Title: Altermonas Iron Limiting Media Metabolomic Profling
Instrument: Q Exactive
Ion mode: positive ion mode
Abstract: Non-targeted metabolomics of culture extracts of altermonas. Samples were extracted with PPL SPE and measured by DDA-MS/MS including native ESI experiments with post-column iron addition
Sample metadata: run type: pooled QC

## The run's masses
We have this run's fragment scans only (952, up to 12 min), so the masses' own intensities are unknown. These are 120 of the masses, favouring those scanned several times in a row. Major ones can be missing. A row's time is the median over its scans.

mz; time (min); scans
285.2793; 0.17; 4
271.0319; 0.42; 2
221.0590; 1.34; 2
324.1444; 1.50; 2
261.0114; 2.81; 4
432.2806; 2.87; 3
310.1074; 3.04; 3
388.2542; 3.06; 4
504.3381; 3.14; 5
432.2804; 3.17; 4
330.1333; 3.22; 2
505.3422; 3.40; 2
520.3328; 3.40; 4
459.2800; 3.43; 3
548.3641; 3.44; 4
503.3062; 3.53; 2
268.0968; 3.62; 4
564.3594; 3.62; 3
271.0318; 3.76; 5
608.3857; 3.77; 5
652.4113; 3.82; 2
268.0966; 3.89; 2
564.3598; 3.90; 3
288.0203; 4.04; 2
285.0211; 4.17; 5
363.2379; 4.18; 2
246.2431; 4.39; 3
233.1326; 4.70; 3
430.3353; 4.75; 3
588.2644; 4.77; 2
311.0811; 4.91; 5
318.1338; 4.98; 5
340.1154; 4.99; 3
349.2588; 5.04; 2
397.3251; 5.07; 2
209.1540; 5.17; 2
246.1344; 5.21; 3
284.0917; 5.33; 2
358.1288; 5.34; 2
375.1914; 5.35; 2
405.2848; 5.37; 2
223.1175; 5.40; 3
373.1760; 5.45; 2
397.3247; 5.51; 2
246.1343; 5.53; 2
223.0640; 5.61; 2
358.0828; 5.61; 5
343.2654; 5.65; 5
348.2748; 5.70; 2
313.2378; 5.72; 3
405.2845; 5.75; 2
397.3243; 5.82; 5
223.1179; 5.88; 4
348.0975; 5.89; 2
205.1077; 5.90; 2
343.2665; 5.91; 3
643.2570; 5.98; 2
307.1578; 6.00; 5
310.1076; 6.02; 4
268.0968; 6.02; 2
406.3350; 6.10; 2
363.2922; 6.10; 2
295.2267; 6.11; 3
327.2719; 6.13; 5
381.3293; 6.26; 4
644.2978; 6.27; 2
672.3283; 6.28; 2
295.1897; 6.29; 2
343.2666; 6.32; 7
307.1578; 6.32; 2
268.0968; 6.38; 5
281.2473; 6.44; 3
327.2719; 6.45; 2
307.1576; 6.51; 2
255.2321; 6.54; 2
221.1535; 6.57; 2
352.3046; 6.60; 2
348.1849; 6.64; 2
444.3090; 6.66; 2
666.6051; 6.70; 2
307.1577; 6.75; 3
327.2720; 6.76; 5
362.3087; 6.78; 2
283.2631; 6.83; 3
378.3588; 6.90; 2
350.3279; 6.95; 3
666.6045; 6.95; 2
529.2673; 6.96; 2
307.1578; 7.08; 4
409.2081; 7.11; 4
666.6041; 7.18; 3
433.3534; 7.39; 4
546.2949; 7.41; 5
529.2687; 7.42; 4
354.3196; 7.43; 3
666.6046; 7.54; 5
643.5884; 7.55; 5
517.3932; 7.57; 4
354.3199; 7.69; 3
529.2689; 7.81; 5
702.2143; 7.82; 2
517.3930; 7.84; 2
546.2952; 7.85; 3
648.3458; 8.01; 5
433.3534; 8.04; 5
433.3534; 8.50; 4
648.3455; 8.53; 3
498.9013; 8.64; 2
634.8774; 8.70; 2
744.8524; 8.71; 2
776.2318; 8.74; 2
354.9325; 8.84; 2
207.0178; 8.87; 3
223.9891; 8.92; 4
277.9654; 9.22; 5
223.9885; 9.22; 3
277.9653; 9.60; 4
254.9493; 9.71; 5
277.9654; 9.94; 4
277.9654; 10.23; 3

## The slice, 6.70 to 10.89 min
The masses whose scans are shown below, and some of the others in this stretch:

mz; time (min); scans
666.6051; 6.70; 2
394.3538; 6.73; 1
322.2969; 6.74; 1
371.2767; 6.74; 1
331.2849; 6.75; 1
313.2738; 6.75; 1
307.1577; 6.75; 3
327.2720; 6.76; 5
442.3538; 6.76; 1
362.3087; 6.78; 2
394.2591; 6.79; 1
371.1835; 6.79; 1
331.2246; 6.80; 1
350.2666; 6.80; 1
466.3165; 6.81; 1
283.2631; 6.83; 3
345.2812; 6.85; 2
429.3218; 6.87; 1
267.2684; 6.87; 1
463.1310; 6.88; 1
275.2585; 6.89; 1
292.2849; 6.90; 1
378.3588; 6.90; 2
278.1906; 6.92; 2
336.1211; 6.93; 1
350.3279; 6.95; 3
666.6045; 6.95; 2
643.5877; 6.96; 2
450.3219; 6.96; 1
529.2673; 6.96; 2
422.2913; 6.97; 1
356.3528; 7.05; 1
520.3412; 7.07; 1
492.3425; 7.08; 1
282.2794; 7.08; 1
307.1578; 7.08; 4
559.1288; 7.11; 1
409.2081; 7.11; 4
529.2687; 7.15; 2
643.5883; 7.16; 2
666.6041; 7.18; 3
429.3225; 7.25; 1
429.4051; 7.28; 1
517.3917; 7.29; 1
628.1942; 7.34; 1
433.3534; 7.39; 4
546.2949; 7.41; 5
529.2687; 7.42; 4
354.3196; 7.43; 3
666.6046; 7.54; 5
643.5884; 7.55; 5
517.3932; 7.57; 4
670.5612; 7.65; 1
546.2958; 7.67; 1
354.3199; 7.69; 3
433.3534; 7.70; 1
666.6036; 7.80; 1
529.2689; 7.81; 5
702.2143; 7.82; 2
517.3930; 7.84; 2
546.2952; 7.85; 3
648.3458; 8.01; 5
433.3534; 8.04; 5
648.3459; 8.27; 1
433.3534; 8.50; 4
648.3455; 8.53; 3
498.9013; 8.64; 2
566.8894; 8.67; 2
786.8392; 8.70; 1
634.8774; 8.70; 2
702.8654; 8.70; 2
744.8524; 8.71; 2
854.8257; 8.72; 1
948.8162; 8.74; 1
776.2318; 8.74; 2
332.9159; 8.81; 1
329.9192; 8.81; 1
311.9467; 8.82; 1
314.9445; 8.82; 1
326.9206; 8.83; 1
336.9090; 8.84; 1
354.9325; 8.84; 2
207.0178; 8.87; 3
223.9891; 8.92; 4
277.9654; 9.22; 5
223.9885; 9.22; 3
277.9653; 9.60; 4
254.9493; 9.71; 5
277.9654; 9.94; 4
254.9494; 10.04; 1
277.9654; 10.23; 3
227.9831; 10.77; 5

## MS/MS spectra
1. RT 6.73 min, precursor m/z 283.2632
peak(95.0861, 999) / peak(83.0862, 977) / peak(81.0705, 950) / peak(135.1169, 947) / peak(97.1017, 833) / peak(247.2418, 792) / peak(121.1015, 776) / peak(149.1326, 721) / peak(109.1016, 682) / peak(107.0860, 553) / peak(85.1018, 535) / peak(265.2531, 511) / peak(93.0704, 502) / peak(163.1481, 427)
The ion is C18H35O2+. (p = 1.00).
Peaks:
- 81.0705: C6H9+
- 83.0862: C6H11+
- 85.1018: C6H13+
- 93.0704: C7H9+
- 95.0861: C7H11+
- 97.1017: C7H13+
- 107.0860: C8H11+
- 109.1016: C8H13+
- 121.1015: C9H13+
- 135.1169: C10H15+
- 149.1326: C11H17+
- 247.2418: C18H31+ (loss of 2 H2O)
- 265.2531: C18H33O+ (loss of H2O)

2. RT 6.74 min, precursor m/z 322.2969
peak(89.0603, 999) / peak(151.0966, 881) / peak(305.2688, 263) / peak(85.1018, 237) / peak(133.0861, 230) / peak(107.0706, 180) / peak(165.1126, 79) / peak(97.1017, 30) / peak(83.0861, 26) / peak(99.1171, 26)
[M+NH4]+ of C17H36O4; a weak lead is 2-[2-(2-undecoxyethoxy)ethoxy]ethanol, CCCCCCCCCCCOCCOCCOCCO or something close to it. (p = 0.69).
Peaks:
- 85.1018: C6H13+
- 107.0706: C4H11O3+
- 151.0966: C6H15O4+
- 165.1126: C7H17O4+
- 305.2688: C17H37O4+ (loss of NH3)

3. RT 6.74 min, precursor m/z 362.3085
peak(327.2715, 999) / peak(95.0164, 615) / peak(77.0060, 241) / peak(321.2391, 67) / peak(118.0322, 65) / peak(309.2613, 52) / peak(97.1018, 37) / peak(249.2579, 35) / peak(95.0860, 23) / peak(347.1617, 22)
Tentative formulas, best first: C20H44NO2S+, score 0.10. Losses from the precursor: H2O + NH3 to 327.2715.

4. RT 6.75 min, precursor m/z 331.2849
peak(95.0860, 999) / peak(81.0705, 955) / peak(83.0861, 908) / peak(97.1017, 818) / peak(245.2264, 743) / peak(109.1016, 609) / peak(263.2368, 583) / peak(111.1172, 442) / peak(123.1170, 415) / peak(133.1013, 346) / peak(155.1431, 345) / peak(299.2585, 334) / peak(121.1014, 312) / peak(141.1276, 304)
C19H39O4+; most likely C19H38O4 as [M+H]+. No structure assigned. (p = 0.98).
Candidates for C19H38O4 [M+H]+, with the chance of each:
- methyl 10,18-dihydroxyoctadecanoate, COC(=O)CCCCCCCCC(O)CCCCCCCCO: 0.17
- methyl 9,18-dihydroxyoctadecanoate, COC(=O)CCCCCCCC(O)CCCCCCCCCO: 0.16
- methyl 9,10-dihydroxyoctadecanoate, CCCCCCCCC(O)C(O)CCCCCCCC(=O)OC: 0.06
- none of these: 0.61
Peaks:
- 81.0705: C6H9+
- 83.0861: C6H11+
- 95.0860: C7H11+
- 97.1017: C7H13+
- 109.1016: C8H13+
- 111.1172: C8H15+
- 121.1014: C9H13+
- 123.1170: C9H15+
- 133.1013: C10H13+
- 141.1276: C9H17O+
- 155.1431: C10H19O+
- 245.2264: C18H29+
- 263.2368: C18H31O+
- 299.2585: C18H35O3+ (loss of CH4O)

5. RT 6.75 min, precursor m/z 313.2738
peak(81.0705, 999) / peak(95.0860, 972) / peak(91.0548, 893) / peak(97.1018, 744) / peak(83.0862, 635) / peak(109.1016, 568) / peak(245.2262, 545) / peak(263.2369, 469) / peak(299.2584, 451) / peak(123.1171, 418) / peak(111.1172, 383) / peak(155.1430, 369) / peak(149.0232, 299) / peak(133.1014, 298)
Appears at about the same time as scan 4, and together they fit one molecule, C19H38O4, as [M+H]+ there and [M+H-H2O]+ here. That would make the ion C19H37O3+.
Peaks:
- 81.0705: C6H9+
- 83.0862: C6H11+
- 91.0548: C7H7+
- 95.0860: C7H11+
- 97.1018: C7H13+
- 109.1016: C8H13+
- 111.1172: C8H15+
- 123.1171: C9H15+
- 133.1014: C10H13+
- 155.1430: C10H19O+
- 245.2262: C18H29+
- 263.2369: C18H31O+
- 299.2584: C18H35O3+ (loss of CH2)

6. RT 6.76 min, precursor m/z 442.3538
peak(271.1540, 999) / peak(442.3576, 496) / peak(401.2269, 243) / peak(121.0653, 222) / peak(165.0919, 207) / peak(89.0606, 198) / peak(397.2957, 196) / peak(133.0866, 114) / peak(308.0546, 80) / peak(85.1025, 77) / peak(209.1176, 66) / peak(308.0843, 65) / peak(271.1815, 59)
The ion is C25H48NO5+. (p = 0.96).
Peaks:
- 121.0653: C8H9O+
- 165.0919: C10H13O2+
- 209.1176: C12H17O3+
- 271.1540: C14H23O5+
- 397.2957: C23H41O5+ (loss of C2H7N)
- 442.3576: precursor

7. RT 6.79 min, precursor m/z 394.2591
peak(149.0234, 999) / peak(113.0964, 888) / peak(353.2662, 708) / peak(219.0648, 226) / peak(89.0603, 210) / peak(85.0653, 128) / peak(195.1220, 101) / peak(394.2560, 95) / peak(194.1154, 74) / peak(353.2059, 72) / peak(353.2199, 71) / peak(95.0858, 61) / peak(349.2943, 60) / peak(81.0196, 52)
C22H36NO5+; most likely C22H32O5 as [M+NH4]+. No structure assigned. (p = 0.72).
Peaks:
- 85.0653: C5H9O+
- 95.0858: C7H11+
- 113.0964: C7H13O+
- 149.0234: C8H5O3+
- 394.2560: precursor

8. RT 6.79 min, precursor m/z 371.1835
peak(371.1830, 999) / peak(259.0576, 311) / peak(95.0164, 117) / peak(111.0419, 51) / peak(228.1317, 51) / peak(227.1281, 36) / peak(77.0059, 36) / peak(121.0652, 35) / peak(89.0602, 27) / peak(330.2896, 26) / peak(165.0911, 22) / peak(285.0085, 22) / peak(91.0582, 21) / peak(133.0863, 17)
The ion is C20H28NaO5+. (p = 0.92).
Peaks:
- 111.0419: C4H8NaO2+
- 121.0652: C8H9O+
- 165.0911: C10H13O2+
- 227.1281: C12H19O4+
- 259.0576: C12H12NaO5+
- 371.1830: precursor

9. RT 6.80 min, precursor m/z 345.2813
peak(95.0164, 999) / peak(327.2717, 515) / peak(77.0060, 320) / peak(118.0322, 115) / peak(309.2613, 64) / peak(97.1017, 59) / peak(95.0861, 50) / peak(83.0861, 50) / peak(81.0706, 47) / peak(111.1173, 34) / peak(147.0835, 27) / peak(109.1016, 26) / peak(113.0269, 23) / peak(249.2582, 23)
Tentative formulas, best first: C20H41O2S+, score 0.84. The first would be C20H40O2S as [M+H]+. Assuming C20H41O2S+: fragment formulas: 327.2717 C20H39OS+, 309.2613 C20H37S+, 97.1017 C7H13+, 95.0861 C7H11+, 95.0164 C2H7O2S+, 83.0861 C6H11+, 81.0706 C6H9+, 77.0060 C2H5OS+. Losses from the precursor: H2O to 327.2717.

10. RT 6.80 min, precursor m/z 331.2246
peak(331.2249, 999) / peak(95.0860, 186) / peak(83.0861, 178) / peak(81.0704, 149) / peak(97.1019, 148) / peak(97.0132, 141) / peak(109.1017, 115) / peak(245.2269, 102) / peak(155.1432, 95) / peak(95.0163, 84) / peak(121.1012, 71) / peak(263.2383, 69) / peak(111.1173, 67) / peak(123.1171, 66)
Tentative formulas, best first: C19H32NaO3+, score 0.41. By mass alone: 123.1171 C9H15+, 121.1012 C9H13+, 111.1173 C8H15+, 109.1017 C8H13+, 97.1019 C7H13+, 95.0860 C7H11+, 83.0861 C6H11+, 81.0704 C6H9+.

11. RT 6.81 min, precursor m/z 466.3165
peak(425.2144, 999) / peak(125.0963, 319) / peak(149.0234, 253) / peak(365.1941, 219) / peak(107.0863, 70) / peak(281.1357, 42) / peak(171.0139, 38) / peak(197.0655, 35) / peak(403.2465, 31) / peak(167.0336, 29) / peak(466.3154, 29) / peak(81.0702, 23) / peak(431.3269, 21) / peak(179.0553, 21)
Best ion formula, uncertain: C26H44NO6+. Much of the strong signal is not assigned to this ion.

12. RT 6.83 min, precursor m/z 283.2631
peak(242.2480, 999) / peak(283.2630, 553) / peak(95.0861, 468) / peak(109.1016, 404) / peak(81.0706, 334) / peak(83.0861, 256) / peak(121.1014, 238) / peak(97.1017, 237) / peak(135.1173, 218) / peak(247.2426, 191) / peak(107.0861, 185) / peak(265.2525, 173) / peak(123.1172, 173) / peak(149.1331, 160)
The ion is C18H35O2+. (p = 1.00).
Peaks:
- 81.0706: C6H9+
- 83.0861: C6H11+
- 95.0861: C7H11+
- 97.1017: C7H13+
- 107.0861: C8H11+
- 109.1016: C8H13+
- 121.1014: C9H13+
- 123.1172: C9H15+
- 135.1173: C10H15+
- 149.1331: C11H17+
- 247.2426: C18H31+ (loss of 2 H2O)
- 265.2525: C18H33O+ (loss of H2O)
- 283.2630: precursor

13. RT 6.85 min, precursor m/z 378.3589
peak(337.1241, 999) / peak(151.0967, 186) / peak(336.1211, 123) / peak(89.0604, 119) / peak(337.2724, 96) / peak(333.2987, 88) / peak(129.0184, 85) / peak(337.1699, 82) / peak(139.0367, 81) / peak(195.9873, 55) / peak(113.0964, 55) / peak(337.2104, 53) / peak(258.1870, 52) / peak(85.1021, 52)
By mass alone: 113.0964 C7H13O+, 89.0604 C4H9O2+, 85.1021 C6H13+.

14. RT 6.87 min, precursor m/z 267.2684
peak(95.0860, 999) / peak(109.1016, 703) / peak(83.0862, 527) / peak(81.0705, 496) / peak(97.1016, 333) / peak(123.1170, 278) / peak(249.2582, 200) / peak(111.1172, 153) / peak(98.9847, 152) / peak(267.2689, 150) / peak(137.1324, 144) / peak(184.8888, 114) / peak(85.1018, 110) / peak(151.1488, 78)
The ion is C18H35O+. (p = 1.00).
Peaks:
- 81.0705: C6H9+
- 83.0862: C6H11+
- 85.1018: C6H13+
- 95.0860: C7H11+
- 97.1016: C7H13+
- 109.1016: C8H13+
- 111.1172: C8H15+
- 123.1170: C9H15+
- 137.1324: C10H17+
- 151.1488: C11H19+
- 249.2582: C18H33+ (loss of H2O)
- 267.2689: precursor

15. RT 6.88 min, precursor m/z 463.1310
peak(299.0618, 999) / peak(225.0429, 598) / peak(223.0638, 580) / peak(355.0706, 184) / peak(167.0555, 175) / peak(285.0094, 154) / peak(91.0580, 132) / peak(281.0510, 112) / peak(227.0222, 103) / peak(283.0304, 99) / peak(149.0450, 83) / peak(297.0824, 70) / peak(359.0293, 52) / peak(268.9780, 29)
C23H25F3N2O5S, [M+H-2H2O]+, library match (level 2). SMILES CC1CN(c2ccc(OC(F)(F)F)cc2)CC(C)N1S(=O)(=O)c1cccc2c1CC(C(=O)O)C2 Stereochemistry is not determined.
Peaks:
- 91.0580: C4H11S+
- 281.0510: C16H11NO2S+•
- 297.0824: C20H10FN2+
- 299.0618: C16H13NO3S+•
- 355.0706: C19H10F3N2O2+
- 359.0293: C17H9F2N2O3S+

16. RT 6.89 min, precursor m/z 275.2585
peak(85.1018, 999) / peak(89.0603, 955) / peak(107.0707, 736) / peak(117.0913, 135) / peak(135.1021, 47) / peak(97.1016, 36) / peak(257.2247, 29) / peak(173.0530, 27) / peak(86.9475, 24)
The ion is C16H35O3+. (p = 1.00).
Peaks:
- 85.1018: C6H13+
- 107.0707: C4H11O3+
- 117.0913: C6H13O2+
- 135.1021: C6H15O3+

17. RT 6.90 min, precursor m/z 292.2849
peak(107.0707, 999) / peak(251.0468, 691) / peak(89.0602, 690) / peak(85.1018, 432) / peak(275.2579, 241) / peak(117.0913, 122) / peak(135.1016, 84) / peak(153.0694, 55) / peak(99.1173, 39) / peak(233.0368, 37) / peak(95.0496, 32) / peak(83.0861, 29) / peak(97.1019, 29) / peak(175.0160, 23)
[M+NH4]+ of C16H34O3; a weak lead is 2-(2-dodecoxyethoxy)ethanol, CCCCCCCCCCCCOCCOCCO or something close to it. (p = 0.51). Likely class: Organooxygen compounds.
Peaks:
- 85.1018: C6H13+
- 107.0707: C4H11O3+
- 117.0913: C6H13O2+
- 135.1016: C6H15O3+
- 275.2579: C16H35O3+ (loss of NH3)

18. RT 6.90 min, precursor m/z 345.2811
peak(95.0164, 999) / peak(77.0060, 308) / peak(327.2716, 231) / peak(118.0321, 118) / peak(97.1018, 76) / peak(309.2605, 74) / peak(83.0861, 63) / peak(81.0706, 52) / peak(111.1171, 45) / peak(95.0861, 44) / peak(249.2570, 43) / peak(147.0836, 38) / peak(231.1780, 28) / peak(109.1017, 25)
Tentative formulas, best first: C20H41O2S+, score 0.75. The first would be C20H40O2S as [M+H]+. Assuming C20H41O2S+: assigned product ions: 327.2716 C20H39OS+, 111.1171 C8H15+, 97.1018 C7H13+, 95.0861 C7H11+, 95.0164 C2H7O2S+, 83.0861 C6H11+, 81.0706 C6H9+, 77.0060 C2H5OS+. Losses from the precursor: H2O to 327.2716.

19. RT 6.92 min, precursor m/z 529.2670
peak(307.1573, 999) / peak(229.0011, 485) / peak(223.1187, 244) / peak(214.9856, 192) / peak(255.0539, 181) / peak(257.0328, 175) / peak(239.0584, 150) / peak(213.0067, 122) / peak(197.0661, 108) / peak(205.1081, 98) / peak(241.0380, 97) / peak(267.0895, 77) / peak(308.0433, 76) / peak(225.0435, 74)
Tentative formulas, best first: C23H45O11S+, score 0.23.

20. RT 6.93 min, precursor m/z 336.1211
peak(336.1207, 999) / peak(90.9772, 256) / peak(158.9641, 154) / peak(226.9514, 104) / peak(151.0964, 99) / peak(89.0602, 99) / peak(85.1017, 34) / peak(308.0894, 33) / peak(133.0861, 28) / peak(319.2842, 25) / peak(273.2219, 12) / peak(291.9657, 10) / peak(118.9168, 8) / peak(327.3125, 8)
Losses from the precursor: C2H4 to 308.0894. By mass alone: 133.0861 C6H13O3+, 89.0602 C4H9O2+, 85.1017 C6H13+.

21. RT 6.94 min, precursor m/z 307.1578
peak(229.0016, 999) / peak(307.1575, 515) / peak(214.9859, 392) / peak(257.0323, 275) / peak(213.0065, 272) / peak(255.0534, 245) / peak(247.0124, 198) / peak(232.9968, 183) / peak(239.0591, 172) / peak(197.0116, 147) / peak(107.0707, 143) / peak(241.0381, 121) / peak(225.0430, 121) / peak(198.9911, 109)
By mass alone: 107.0707 C4H11O3+.

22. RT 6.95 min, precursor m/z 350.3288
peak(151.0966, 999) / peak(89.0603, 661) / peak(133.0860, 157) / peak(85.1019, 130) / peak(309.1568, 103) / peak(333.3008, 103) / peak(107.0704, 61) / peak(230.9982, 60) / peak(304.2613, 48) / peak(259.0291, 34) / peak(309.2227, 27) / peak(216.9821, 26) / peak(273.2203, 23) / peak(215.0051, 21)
[M+NH4]+ of C19H40O4; a weak lead is 2-[2-(2-tridecoxyethoxy)ethoxy]ethanol, CCCCCCCCCCCCCOCCOCCOCCO or something close to it. (p = 0.56). Likely class: Organooxygen compounds.
Peaks:
- 85.1019: C6H13+
- 107.0704: C4H11O3+
- 151.0966: C6H15O4+
- 333.3008: C19H41O4+ (loss of NH3)

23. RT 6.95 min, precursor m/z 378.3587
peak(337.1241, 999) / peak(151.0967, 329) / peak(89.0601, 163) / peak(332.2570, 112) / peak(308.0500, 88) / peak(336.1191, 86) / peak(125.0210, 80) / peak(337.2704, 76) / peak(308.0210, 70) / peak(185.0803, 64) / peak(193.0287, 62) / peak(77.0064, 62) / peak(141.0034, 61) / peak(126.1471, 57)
Best ion formula, uncertain: C21H48NO4+. This spectrum alone may not be enough to confirm it. Much of the strong signal is not assigned to this ion.

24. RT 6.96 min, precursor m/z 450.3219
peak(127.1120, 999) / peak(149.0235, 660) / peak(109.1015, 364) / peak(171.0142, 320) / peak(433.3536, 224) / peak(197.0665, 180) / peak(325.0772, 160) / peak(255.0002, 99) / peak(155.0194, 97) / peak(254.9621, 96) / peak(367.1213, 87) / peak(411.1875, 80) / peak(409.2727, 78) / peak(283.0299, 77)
The ion is C26H44NO5+. (p = 0.91).
Peaks:
- 109.1015: C8H13+
- 127.1120: C8H15O+
- 149.0235: C8H5O3+

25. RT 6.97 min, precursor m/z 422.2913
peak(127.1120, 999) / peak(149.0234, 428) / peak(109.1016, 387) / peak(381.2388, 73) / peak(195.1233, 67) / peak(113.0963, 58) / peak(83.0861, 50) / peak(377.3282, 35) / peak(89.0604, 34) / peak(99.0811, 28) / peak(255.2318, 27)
Best ion formula, uncertain: C24H40NO5+. (p = 0.86).
Peaks:
- 83.0861: C6H11+
- 109.1016: C8H13+
- 113.0963: C7H13O+
- 127.1120: C8H15O+
- 149.0234: C8H5O3+
- 195.1233: C8H19O5+

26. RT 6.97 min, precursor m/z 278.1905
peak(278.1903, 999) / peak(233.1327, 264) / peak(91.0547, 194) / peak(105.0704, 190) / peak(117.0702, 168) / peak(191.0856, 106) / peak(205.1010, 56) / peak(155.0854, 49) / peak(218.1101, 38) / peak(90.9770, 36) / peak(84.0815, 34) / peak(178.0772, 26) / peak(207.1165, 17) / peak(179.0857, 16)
The ion is C20H24N+. (p = 1.00). Likely class: Dibenzocycloheptenes.
Peaks:
- 84.0815: C5H10N+
- 91.0547: C7H7+
- 105.0704: C8H9+
- 117.0702: C9H9+
- 155.0854: C12H11+
- 179.0857: C14H11+ (loss of C6H13N)
- 191.0856: C15H11+ (loss of C5H13N)
- 205.1010: C16H13+ (loss of C4H11N)
- 207.1165: C16H15+ (loss of C4H9N)
- 218.1101: C17H14+•
- 233.1327: C18H17+ (loss of C2H7N)
- 278.1903: precursor

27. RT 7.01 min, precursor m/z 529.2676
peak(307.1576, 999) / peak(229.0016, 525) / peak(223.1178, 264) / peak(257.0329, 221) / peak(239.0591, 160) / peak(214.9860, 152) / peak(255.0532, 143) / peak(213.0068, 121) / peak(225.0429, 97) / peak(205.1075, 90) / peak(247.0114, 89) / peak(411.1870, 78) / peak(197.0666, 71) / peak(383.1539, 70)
Tentative formulas, best first: C23H45O11S+, score 0.44.

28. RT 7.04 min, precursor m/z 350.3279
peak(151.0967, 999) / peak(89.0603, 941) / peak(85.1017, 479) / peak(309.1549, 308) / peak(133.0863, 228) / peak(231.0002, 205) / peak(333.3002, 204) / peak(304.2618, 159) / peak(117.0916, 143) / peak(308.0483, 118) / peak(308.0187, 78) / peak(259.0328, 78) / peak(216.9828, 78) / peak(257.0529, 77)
C19H44NO4+; most likely C19H40O4 as [M+NH4]+. No structure assigned. A better scan would help confirm this. (p = 0.78).
Candidates for C19H40O4 [M+NH4]+, with the chance of each:
- 2-[2-(2-tridecoxyethoxy)ethoxy]ethanol, CCCCCCCCCCCCCOCCOCCOCCO: 0.40
- none of these: 0.60
Peaks:
- 85.1017: C6H13+
- 117.0916: C6H13O2+
- 151.0967: C6H15O4+
- 333.3002: C19H41O4+ (loss of NH3)

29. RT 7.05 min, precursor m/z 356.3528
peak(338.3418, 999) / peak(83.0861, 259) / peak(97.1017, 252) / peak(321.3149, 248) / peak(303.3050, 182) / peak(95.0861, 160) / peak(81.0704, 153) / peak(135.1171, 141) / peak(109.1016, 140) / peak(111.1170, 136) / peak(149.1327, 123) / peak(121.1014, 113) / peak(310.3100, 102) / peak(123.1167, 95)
The ion is C22H46NO2+. (p = 1.00).
Peaks:
- 81.0704: C6H9+
- 83.0861: C6H11+
- 95.0861: C7H11+
- 97.1017: C7H13+
- 109.1016: C8H13+
- 111.1170: C8H15+
- 121.1014: C9H13+
- 123.1167: C9H15+
- 135.1171: C10H15+
- 149.1327: C11H17+
- 303.3050: C22H39+ (loss of 2 H2O + NH3)
- 321.3149: C22H41O+ (loss of H2O + NH3)
- 338.3418: C22H44NO+ (loss of H2O)

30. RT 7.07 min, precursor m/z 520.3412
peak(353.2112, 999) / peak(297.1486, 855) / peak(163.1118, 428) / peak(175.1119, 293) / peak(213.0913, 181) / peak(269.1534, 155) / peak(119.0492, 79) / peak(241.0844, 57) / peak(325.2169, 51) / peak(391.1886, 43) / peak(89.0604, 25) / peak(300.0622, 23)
C33H46NO4+; most likely C33H42O4 as [M+NH4]+. No structure assigned. (p = 0.95).
Peaks:
- 119.0492: C8H7O+
- 163.1118: C11H15O+
- 175.1119: C12H15O+
- 213.0913: C14H13O2+
- 269.1534: C18H21O2+
- 297.1486: C19H21O3+
- 325.2169: C22H29O2+
- 353.2112: C23H29O3+

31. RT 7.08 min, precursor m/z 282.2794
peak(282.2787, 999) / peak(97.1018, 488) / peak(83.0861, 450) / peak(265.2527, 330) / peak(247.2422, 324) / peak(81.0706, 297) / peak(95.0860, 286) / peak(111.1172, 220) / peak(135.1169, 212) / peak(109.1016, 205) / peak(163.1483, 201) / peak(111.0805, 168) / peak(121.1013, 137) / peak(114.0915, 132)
C18H35NO, [M+H]+: FA 18:1 amide or an isomer (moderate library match).
Peaks:
- 81.0706: C6H9+
- 83.0861: C6H11+
- 95.0860: C7H11+
- 97.1018: C7H13+
- 109.1016: C8H13+
- 111.0805: C7H11O+
- 111.1172: C8H15+
- 114.0915: C6H12NO+
- 121.1013: C9H13+
- 135.1169: C10H15+
- 247.2422: C18H31+ (loss of H2O + NH3)
- 265.2527: C18H33O+ (loss of NH3)
- 282.2787: precursor

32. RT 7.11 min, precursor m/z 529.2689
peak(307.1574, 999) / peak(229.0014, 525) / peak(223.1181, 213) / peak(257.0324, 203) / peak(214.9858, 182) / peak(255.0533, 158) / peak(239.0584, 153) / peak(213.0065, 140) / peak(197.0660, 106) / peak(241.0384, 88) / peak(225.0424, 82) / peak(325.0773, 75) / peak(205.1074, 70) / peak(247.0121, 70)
Tentative formulas, best first: C23H45O11S+, score 0.47.

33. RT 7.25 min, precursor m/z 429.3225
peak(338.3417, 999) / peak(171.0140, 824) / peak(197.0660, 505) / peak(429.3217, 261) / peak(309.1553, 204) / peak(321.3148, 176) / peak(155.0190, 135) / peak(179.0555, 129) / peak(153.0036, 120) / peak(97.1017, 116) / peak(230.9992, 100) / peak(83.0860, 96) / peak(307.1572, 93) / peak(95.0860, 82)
By mass alone: 97.1017 C7H13+, 95.0860 C7H11+, 83.0860 C6H11+.

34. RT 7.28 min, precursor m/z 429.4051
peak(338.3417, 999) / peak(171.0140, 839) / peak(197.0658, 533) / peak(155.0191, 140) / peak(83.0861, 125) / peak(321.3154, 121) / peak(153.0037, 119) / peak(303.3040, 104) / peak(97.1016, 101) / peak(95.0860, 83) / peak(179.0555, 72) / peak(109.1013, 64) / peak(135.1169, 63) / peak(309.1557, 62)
Best ion formula, uncertain: C25H53N2O3+.

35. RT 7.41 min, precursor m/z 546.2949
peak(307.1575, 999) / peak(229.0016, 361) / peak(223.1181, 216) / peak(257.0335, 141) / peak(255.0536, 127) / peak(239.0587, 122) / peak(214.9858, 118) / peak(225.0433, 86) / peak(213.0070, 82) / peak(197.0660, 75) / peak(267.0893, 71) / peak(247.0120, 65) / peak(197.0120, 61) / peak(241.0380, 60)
Tentative formulas, best first: C23H48NO11S+, score 0.84. The first would be C23H44O11S as [M+NH4]+. Assuming C23H48NO11S+: peaks explained: 307.1575 C14H27O5S+, 257.0335 C7H13O8S+, 255.0536 C8H15O7S+, 247.0120 C5H11O9S+, 241.0380 C7H13O7S+, 239.0587 C8H15O6S+, 229.0016 C5H9O8S+, 225.0433 C7H13O6S+, 223.1181 C9H19O6+, 214.9858 C4H7O8S+, 213.0070 C5H9O7S+, 197.0660 C6H13O7+, 197.0120 C5H9O6S+.

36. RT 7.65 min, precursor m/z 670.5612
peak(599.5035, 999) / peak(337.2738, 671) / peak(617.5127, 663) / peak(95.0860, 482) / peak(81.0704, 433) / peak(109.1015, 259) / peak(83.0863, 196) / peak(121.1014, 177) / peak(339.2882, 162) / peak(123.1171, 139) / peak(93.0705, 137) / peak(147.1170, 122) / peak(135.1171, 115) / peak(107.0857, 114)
C39H76NO7+; most likely C39H72O7 as [M+NH4]+. No structure assigned. (p = 0.96).
Peaks:
- 81.0704: C6H9+
- 83.0863: C6H11+
- 93.0705: C7H9+
- 95.0860: C7H11+
- 107.0857: C8H11+
- 109.1015: C8H13+
- 121.1014: C9H13+
- 123.1171: C9H15+
- 135.1171: C10H15+
- 147.1170: C11H15+
- 337.2738: C21H37O3+
- 599.5035: C39H67O4+

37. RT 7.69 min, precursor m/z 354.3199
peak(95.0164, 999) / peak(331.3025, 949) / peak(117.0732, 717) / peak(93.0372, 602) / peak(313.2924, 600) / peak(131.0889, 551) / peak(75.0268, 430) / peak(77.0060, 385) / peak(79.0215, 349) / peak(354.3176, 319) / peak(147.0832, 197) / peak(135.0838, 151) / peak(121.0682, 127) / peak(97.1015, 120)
By mass alone: 97.1015 C7H13+.

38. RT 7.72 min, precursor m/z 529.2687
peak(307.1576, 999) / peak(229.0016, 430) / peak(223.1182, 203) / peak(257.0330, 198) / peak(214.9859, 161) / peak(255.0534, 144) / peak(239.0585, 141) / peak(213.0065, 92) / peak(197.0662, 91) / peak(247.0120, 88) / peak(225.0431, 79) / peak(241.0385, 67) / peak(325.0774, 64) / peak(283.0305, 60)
Tentative formulas, best first: C23H45O11S+, score 0.78. The first would be C23H44O11S as [M+H]+. Assuming C23H45O11S+: assigned product ions: 325.0774 C11H17O11+, 307.1576 C14H27O5S+, 283.0305 C8H11O11+, 257.0330 C7H13O8S+, 255.0534 C8H15O7S+, 247.0120 C5H11O9S+, 241.0385 C7H13O7S+, 239.0585 C8H15O6S+, 229.0016 C5H9O8S+, 225.0431 C7H13O6S+, 223.1182 C9H19O6+, 214.9859 C4H7O8S+, 213.0065 C5H9O7S+, 197.0662 C6H13O7+.

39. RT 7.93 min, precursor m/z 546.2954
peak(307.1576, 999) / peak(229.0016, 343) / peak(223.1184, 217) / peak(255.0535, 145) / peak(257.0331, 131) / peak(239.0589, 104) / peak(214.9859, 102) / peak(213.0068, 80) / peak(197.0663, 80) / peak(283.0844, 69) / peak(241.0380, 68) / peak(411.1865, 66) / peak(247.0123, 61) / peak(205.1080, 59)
Tentative formulas, best first: C23H48NO11S+, score 0.67. The first would be C23H44O11S as [M+NH4]+. Assuming C23H48NO11S+: assigned ions: 411.1865 C17H31O11+, 307.1576 C14H27O5S+, 257.0331 C7H13O8S+, 247.0123 C5H11O9S+, 241.0380 C7H13O7S+, 239.0589 C8H15O6S+, 229.0016 C5H9O8S+, 223.1184 C9H19O6+, 214.9859 C4H7O8S+, 213.0068 C5H9O7S+, 205.1080 C9H17O5+, 197.0663 C6H13O7+.

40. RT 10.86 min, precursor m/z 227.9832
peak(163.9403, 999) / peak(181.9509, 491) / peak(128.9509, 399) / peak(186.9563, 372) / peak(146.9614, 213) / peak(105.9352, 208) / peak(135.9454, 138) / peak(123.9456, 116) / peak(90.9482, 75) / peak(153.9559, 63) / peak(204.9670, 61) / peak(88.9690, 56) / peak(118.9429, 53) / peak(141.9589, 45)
Reads as inorganic or metal-containing ion. (p = 0.80)

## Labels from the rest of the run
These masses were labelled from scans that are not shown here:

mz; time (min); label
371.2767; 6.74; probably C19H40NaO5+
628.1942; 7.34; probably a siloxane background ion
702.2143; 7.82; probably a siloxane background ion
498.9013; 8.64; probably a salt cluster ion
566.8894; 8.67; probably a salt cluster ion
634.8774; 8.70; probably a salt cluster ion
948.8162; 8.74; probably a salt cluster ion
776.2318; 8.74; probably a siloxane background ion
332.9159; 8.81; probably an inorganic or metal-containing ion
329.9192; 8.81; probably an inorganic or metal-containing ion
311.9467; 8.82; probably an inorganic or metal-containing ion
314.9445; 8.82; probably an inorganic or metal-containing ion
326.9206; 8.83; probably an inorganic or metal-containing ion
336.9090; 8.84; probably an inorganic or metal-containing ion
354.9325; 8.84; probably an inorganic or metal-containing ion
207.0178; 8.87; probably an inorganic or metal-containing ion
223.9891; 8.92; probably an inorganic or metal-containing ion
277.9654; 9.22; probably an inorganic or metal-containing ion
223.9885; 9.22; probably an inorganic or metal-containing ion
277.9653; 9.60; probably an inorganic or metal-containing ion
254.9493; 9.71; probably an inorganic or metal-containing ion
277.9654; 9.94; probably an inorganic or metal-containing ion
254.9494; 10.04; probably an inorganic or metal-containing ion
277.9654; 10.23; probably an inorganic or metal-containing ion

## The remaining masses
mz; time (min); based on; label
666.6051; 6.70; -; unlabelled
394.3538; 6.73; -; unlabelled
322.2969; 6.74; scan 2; tentatively 2-[2-(2-undecoxyethoxy)ethoxy]ethanol or an isomer, C17H36O4 [M+NH4]+, usually a lab contaminant
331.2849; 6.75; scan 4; probably C19H38O4 [M+H]+
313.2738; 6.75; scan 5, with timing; probably [M+H-H2O]+ of the molecule that gives 331.2849 (C19H38O4)
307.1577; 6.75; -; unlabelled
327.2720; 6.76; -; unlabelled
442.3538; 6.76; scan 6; C25H48NO5+
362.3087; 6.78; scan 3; unlabelled
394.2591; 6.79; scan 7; probably C22H32O5 [M+NH4]+
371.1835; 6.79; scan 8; C20H28NaO5+
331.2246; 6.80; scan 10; unlabelled
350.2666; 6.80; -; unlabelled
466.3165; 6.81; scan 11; tentatively C26H44NO6+ (the spectrum may be mixed)
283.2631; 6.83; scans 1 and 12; C18H35O2+
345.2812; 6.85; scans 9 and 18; unlabelled
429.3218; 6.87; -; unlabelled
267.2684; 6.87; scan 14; C18H35O+
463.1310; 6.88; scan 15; putatively CC1CN(c2ccc(OC(F)(F)F)cc2)CC(C)N1S(=O)(=O)c1cccc2c1CC(C(=O)O)C2, C23H25F3N2O5S [M+H-2H2O]+
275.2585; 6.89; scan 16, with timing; probably [M+H]+ of the molecule that gives 292.2849 (tentatively 2-(2-dodecoxyethoxy)ethanol or an isomer), usually a lab contaminant
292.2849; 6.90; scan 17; tentatively 2-(2-dodecoxyethoxy)ethanol or an isomer, C16H34O3 [M+NH4]+, usually a lab contaminant
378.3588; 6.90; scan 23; tentatively C21H48NO4+ (the spectrum may be mixed)
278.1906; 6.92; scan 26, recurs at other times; C20H24N+ (perhaps background, or a peak's tail)
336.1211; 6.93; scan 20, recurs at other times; unlabelled (perhaps background, or a peak's tail)
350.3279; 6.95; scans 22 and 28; tentatively 2-[2-(2-tridecoxyethoxy)ethoxy]ethanol or an isomer, C19H40O4 [M+NH4]+, usually a lab contaminant
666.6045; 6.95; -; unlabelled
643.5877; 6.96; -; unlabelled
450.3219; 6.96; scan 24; C26H44NO5+
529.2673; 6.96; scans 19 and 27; unlabelled
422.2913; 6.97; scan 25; tentatively C24H40NO5+
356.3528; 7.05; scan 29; C22H46NO2+
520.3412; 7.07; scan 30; probably C33H42O4 [M+NH4]+
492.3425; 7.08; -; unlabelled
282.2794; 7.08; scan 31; tentatively FA 18:1 amide or an isomer, C18H35NO [M+H]+, usually a lab contaminant
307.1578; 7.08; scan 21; unlabelled
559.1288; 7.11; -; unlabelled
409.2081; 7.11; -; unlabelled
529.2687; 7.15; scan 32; unlabelled
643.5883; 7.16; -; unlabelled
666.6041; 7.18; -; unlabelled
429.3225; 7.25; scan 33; unlabelled
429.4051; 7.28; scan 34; tentatively C25H53N2O3+
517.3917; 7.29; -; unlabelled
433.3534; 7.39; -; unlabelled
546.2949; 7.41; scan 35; unlabelled
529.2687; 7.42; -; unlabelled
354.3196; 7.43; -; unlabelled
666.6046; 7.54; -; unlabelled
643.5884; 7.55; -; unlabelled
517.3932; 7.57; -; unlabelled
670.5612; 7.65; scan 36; probably C39H72O7 [M+NH4]+
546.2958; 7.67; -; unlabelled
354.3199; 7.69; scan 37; unlabelled
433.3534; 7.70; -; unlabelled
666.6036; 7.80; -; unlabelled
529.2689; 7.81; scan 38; unlabelled
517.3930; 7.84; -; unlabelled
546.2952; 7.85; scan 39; unlabelled
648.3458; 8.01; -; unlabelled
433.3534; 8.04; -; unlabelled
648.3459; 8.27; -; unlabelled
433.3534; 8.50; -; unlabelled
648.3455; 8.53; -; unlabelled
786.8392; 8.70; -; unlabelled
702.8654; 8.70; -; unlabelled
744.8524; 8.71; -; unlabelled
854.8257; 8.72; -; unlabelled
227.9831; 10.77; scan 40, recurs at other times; probably an inorganic or metal-containing ion (perhaps background, or a peak's tail)

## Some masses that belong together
- At 6.75 min, 2 masses probably come from one molecule, C19H38O4: 331.2849 [M+H]+ and 313.2738 [M+H-H2O]+.
- At 6.90 min, 2 masses probably come from one molecule, tentatively 2-(2-dodecoxyethoxy)ethanol or an isomer (C16H34O3), usually a lab contaminant: 292.2849 [M+NH4]+ and 275.2585 [M+H]+.